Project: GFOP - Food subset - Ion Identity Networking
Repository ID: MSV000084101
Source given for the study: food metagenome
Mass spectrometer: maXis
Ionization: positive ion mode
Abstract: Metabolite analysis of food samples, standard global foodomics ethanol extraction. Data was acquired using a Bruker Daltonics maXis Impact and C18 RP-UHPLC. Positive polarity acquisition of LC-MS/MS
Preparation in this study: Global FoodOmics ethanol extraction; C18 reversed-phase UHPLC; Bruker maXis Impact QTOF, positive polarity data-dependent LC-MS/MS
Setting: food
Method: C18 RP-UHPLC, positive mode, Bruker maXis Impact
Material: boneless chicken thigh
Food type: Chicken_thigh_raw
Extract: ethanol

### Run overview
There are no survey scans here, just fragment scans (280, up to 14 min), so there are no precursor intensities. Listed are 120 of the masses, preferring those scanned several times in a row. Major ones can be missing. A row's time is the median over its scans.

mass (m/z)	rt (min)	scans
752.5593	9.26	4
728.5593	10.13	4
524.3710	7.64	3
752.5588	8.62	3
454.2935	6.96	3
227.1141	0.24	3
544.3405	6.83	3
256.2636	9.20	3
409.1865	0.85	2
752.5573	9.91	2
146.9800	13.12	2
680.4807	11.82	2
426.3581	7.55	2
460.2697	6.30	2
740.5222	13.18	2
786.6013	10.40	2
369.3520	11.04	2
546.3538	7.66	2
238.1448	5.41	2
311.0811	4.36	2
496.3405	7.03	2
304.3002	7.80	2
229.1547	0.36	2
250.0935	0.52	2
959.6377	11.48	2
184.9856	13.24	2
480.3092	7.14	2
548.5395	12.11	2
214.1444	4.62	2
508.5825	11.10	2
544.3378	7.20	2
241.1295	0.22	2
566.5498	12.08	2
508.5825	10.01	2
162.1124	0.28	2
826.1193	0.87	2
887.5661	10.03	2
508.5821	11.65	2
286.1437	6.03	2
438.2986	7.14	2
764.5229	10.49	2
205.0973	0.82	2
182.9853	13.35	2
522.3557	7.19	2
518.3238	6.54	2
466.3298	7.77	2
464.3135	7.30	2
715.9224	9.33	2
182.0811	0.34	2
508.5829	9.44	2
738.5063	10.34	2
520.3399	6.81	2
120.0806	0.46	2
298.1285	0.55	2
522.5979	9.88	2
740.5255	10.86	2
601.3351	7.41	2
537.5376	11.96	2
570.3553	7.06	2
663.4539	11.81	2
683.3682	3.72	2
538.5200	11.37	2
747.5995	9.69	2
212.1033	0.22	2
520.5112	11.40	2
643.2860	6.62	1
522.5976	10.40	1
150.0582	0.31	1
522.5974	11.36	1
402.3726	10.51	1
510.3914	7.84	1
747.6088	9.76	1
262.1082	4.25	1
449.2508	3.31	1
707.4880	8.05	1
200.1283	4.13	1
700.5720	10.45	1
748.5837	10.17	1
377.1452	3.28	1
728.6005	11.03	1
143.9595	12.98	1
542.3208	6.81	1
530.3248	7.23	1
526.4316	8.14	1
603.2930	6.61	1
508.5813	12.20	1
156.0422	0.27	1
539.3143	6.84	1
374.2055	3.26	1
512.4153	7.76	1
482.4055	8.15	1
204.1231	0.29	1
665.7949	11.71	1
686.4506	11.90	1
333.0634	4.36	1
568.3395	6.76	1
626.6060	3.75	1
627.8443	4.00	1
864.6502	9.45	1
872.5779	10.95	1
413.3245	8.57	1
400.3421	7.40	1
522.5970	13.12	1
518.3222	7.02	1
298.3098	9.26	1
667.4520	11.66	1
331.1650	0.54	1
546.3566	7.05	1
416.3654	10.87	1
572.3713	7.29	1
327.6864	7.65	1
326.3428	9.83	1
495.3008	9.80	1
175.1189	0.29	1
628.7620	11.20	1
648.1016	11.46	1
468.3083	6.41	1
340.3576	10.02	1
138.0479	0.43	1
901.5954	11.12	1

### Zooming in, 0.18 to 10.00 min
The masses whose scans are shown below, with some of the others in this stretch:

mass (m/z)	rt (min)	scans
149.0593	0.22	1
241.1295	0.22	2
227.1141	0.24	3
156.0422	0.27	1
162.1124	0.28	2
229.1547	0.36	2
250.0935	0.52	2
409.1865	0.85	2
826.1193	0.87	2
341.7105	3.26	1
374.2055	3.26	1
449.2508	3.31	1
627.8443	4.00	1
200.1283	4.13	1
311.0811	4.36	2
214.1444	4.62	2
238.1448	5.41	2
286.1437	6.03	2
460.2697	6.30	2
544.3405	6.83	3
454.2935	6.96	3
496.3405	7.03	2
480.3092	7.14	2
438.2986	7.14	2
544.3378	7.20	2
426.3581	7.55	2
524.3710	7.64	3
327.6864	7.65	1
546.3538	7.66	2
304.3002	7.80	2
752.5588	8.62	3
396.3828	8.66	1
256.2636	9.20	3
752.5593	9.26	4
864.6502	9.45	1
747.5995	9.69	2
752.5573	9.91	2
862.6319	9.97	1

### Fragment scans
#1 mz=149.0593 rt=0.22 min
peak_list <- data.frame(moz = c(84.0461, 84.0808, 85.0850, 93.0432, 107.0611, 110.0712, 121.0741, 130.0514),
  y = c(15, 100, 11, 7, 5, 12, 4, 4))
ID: Small ions: 84.0808 C5H10N+.

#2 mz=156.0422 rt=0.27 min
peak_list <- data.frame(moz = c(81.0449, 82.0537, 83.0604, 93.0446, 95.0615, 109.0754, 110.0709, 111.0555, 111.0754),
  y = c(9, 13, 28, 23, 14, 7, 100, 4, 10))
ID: Small ions: 93.0446 C5H5N2+, 81.0449 C4H5N2+.

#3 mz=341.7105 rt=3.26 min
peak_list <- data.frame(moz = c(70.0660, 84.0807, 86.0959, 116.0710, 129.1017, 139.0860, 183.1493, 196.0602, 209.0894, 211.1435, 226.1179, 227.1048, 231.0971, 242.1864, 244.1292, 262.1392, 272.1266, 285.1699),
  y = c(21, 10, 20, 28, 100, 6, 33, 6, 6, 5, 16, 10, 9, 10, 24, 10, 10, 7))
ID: Small ions: 116.0710 C5H10NO2+, 86.0959 C5H12N+, 84.0807 C5H10N+.

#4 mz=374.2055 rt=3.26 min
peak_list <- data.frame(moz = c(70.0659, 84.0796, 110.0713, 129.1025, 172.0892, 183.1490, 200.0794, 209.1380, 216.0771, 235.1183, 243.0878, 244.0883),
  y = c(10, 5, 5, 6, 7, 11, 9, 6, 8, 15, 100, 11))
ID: Small ions: 129.1025 C6H13N2O+, 110.0713 C5H8N3+.

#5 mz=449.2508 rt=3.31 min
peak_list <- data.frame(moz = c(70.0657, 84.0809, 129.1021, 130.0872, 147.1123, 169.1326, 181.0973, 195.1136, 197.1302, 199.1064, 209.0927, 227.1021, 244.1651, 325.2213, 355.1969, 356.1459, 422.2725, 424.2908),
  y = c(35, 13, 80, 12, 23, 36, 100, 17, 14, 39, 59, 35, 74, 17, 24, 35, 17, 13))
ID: Small ions: 147.1123 C6H15N2O2+, 129.1021 C6H13N2O+, 84.0809 C5H10N+, 70.0657 C4H8N+.

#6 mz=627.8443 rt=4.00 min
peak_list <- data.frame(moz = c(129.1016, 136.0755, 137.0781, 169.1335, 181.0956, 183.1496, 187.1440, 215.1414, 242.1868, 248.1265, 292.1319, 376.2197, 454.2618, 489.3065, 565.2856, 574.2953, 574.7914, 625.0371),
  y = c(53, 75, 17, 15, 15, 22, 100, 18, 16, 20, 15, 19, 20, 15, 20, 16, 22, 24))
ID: Small ions: 169.1335 C9H17N2O+, 136.0755 C8H10NO+.

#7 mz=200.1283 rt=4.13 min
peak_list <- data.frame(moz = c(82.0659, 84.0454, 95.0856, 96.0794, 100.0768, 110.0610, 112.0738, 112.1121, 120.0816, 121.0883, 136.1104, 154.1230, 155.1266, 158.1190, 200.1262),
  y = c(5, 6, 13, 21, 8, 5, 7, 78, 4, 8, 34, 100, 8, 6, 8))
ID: Best ion formula, uncertain: C10H18NO3+. The call may need more than this one scan. Confidence 0.75.
Peaks: m/z 82.0659 C5H8N+; m/z 95.0856 C7H11+; m/z 112.1121 C7H14N+ (C3H4O3 lost); m/z 120.0816 C8H10N+; m/z 154.1230 C9H16NO+ (CH2O2 lost); m/z 200.1262 C10H18NO3+ precursor

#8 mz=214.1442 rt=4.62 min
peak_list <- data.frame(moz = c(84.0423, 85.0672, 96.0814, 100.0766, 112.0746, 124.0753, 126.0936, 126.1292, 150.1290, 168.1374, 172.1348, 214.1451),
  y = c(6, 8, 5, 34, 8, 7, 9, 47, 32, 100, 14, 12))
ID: Best ion formula, uncertain: C11H20NO3+. The call may need more than this one scan.

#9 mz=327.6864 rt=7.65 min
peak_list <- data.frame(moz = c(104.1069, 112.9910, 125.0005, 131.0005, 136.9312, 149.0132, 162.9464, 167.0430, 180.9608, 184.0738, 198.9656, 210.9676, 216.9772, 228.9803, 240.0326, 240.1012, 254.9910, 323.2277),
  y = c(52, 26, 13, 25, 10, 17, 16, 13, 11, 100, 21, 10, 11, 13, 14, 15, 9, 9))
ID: Small ions: 104.1069 C5H14NO+.

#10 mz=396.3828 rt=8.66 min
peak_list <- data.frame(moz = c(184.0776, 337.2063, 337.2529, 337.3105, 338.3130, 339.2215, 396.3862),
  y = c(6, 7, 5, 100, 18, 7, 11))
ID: Best ion formula, uncertain: C25H50NO2+. Confidence 0.85.
Peaks: m/z 337.3105 C22H41O2+ (C3H9N lost); m/z 396.3862 C25H50NO2+ precursor

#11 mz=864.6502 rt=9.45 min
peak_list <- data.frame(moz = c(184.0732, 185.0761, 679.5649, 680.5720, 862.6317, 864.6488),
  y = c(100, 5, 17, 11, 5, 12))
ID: PC 42:5, C50H90NO8P, [M+H]+; phosphatidylcholine by its class-specific fragments.
Peaks: m/z 184.0732 C5H15NO4P+; m/z 680.5720 C41H79NO4P+; m/z 864.6488 C50H91NO8P+ precursor

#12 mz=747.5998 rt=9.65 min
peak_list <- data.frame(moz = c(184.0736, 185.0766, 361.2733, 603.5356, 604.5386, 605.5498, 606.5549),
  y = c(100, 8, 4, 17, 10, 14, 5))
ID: Ranked ion formulas (unconfirmed): C43H79N4O6+, score 0.09.

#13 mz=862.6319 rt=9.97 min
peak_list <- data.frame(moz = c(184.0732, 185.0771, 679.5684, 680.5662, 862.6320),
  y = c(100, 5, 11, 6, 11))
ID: phosphatidylcholine; PC 42:6; C50H88NO8P; [M+H]+.
Peaks: m/z 184.0732 C5H15NO4P+; m/z 862.6320 C50H89NO8P+ precursor

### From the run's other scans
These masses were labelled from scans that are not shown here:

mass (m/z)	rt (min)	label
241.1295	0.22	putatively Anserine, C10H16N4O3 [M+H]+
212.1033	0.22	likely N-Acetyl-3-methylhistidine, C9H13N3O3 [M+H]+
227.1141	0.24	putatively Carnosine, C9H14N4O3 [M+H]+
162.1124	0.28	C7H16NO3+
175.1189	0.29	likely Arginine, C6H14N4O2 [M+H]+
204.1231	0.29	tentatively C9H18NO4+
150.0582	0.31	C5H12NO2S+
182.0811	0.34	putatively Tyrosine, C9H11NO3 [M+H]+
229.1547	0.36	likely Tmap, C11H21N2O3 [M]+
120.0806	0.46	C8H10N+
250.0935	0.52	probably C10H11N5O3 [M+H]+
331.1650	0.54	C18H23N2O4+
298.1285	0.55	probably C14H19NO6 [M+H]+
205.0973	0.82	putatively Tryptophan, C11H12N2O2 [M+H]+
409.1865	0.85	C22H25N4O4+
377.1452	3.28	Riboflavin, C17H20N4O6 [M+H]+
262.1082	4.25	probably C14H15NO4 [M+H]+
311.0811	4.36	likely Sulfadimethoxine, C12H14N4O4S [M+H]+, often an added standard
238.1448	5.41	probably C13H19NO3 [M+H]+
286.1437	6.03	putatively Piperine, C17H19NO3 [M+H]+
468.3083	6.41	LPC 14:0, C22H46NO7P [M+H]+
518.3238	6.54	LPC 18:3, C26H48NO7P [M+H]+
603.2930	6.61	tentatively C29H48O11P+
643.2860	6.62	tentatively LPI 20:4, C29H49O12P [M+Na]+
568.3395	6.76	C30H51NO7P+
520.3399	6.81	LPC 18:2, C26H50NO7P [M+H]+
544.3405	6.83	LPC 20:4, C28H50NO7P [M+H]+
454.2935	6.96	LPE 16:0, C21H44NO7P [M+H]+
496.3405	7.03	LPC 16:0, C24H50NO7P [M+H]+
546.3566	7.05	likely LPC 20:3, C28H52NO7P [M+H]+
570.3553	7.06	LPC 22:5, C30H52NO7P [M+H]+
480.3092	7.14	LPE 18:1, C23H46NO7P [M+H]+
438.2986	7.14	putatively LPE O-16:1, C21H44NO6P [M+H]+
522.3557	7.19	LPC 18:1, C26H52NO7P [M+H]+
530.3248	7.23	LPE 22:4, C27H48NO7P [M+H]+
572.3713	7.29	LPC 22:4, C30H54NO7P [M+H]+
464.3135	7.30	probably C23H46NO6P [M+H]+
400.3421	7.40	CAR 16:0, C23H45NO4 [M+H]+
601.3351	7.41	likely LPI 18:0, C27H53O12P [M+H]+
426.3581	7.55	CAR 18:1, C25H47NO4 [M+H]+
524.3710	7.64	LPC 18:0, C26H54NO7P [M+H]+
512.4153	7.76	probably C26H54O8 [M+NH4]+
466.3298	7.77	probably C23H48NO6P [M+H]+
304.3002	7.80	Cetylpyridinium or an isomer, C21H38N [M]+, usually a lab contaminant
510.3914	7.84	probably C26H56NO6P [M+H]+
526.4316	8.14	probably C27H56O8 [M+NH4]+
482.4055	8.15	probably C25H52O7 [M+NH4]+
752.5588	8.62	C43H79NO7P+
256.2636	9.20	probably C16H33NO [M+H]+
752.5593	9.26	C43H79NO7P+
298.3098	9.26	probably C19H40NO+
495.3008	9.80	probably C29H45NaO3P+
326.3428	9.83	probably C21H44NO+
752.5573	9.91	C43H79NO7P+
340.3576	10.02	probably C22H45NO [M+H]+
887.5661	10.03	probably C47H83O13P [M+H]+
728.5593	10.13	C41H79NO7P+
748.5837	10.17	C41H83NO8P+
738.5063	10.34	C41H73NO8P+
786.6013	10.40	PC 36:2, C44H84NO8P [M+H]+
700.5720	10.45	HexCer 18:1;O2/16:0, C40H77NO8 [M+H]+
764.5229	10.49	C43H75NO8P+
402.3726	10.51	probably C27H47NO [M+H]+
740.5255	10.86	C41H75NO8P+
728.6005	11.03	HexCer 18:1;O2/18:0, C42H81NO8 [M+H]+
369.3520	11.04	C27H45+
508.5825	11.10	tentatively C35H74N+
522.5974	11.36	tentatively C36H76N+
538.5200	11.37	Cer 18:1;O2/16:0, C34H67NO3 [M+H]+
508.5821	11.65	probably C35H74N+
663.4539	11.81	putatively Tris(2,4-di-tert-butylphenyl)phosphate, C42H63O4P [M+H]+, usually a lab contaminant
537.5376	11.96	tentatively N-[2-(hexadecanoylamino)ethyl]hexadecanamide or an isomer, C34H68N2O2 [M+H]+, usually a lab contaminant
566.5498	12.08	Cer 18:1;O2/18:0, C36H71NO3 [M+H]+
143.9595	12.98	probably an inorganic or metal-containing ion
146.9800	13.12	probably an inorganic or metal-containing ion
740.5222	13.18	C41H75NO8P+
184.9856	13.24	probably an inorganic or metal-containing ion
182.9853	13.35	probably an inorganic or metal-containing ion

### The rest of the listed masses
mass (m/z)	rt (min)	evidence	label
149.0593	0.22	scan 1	unassigned
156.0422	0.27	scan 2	unassigned
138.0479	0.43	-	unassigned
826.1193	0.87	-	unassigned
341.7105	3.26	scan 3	unassigned
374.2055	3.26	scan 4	unassigned
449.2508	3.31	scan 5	unassigned
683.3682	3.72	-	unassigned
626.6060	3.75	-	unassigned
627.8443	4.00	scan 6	unassigned
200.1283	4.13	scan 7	tentatively C10H18NO3+
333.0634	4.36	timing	probably [M+Na]+ of the molecule that gives 311.0811 (likely Sulfadimethoxine), often an added standard
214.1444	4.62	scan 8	tentatively C11H20NO3+
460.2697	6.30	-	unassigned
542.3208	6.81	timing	probably [M+Na]+ of the molecule that gives 520.3399 (LPC 18:2)
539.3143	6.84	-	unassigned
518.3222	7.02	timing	probably [M+Na]+ of the molecule that gives 496.3405 (LPC 16:0)
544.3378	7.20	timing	probably [M+Na]+ of the molecule that gives 522.3557 (LPC 18:1)
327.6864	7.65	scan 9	unassigned
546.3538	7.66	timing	probably [M+Na]+ of the molecule that gives 524.3710 (LPC 18:0)
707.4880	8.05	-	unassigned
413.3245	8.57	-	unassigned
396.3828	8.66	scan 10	tentatively C25H50NO2+
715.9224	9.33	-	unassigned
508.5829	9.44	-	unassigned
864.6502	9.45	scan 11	PC 42:5, C50H90NO8P [M+H]+
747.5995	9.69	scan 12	unassigned
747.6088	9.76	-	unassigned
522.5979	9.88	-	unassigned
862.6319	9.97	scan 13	PC 42:6, C50H88NO8P [M+H]+
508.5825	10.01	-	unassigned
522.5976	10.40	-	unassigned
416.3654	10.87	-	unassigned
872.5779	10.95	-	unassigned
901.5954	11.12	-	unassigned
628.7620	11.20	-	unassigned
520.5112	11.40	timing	probably [M+H-H2O]+ of the molecule that gives 538.5200 (Cer 18:1;O2/16:0)
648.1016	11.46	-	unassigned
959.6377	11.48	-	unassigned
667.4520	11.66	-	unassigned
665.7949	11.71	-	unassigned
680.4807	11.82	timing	probably [M+NH4]+ of the molecule that gives 663.4539 (putatively Tris(2,4-di-tert-butylphenyl)phosphate), usually a lab contaminant
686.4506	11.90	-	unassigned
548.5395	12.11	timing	probably [M+H-H2O]+ of the molecule that gives 566.5498 (Cer 18:1;O2/18:0)
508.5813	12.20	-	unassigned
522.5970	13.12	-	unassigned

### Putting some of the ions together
- At 4.36 min, 2 masses probably come from one molecule, likely Sulfadimethoxine (C12H14N4O4S), often an added standard: 311.0811 [M+H]+ and 333.0634 [M+Na]+.
- At 6.81 min, 2 masses probably come from one molecule, LPC 18:2 (C26H50NO7P): 520.3399 [M+H]+ and 542.3208 [M+Na]+.
- At 7.03 min, 2 masses probably come from one molecule, LPC 16:0 (C24H50NO7P): 496.3405 [M+H]+ and 518.3222 [M+Na]+.
- At 7.19 min, 2 masses probably come from one molecule, LPC 18:1 (C26H52NO7P): 522.3557 [M+H]+ and 544.3378 [M+Na]+.
- At 7.64 min, 2 masses probably come from one molecule, LPC 18:0 (C26H54NO7P): 524.3710 [M+H]+ and 546.3538 [M+Na]+.
- At 11.37 min, 2 masses probably come from one molecule, Cer 18:1;O2/16:0 (C34H67NO3): 538.5200 [M+H]+ and 520.5112 [M+H-H2O]+.
- At 11.81 min, 2 masses probably come from one molecule, putatively Tris(2,4-di-tert-butylphenyl)phosphate (C42H63O4P), usually a lab contaminant: 663.4539 [M+H]+ and 680.4807 [M+NH4]+.
- At 12.08 min, 2 masses probably come from one molecule, Cer 18:1;O2/18:0 (C36H71NO3): 566.5498 [M+H]+ and 548.5395 [M+H-H2O]+.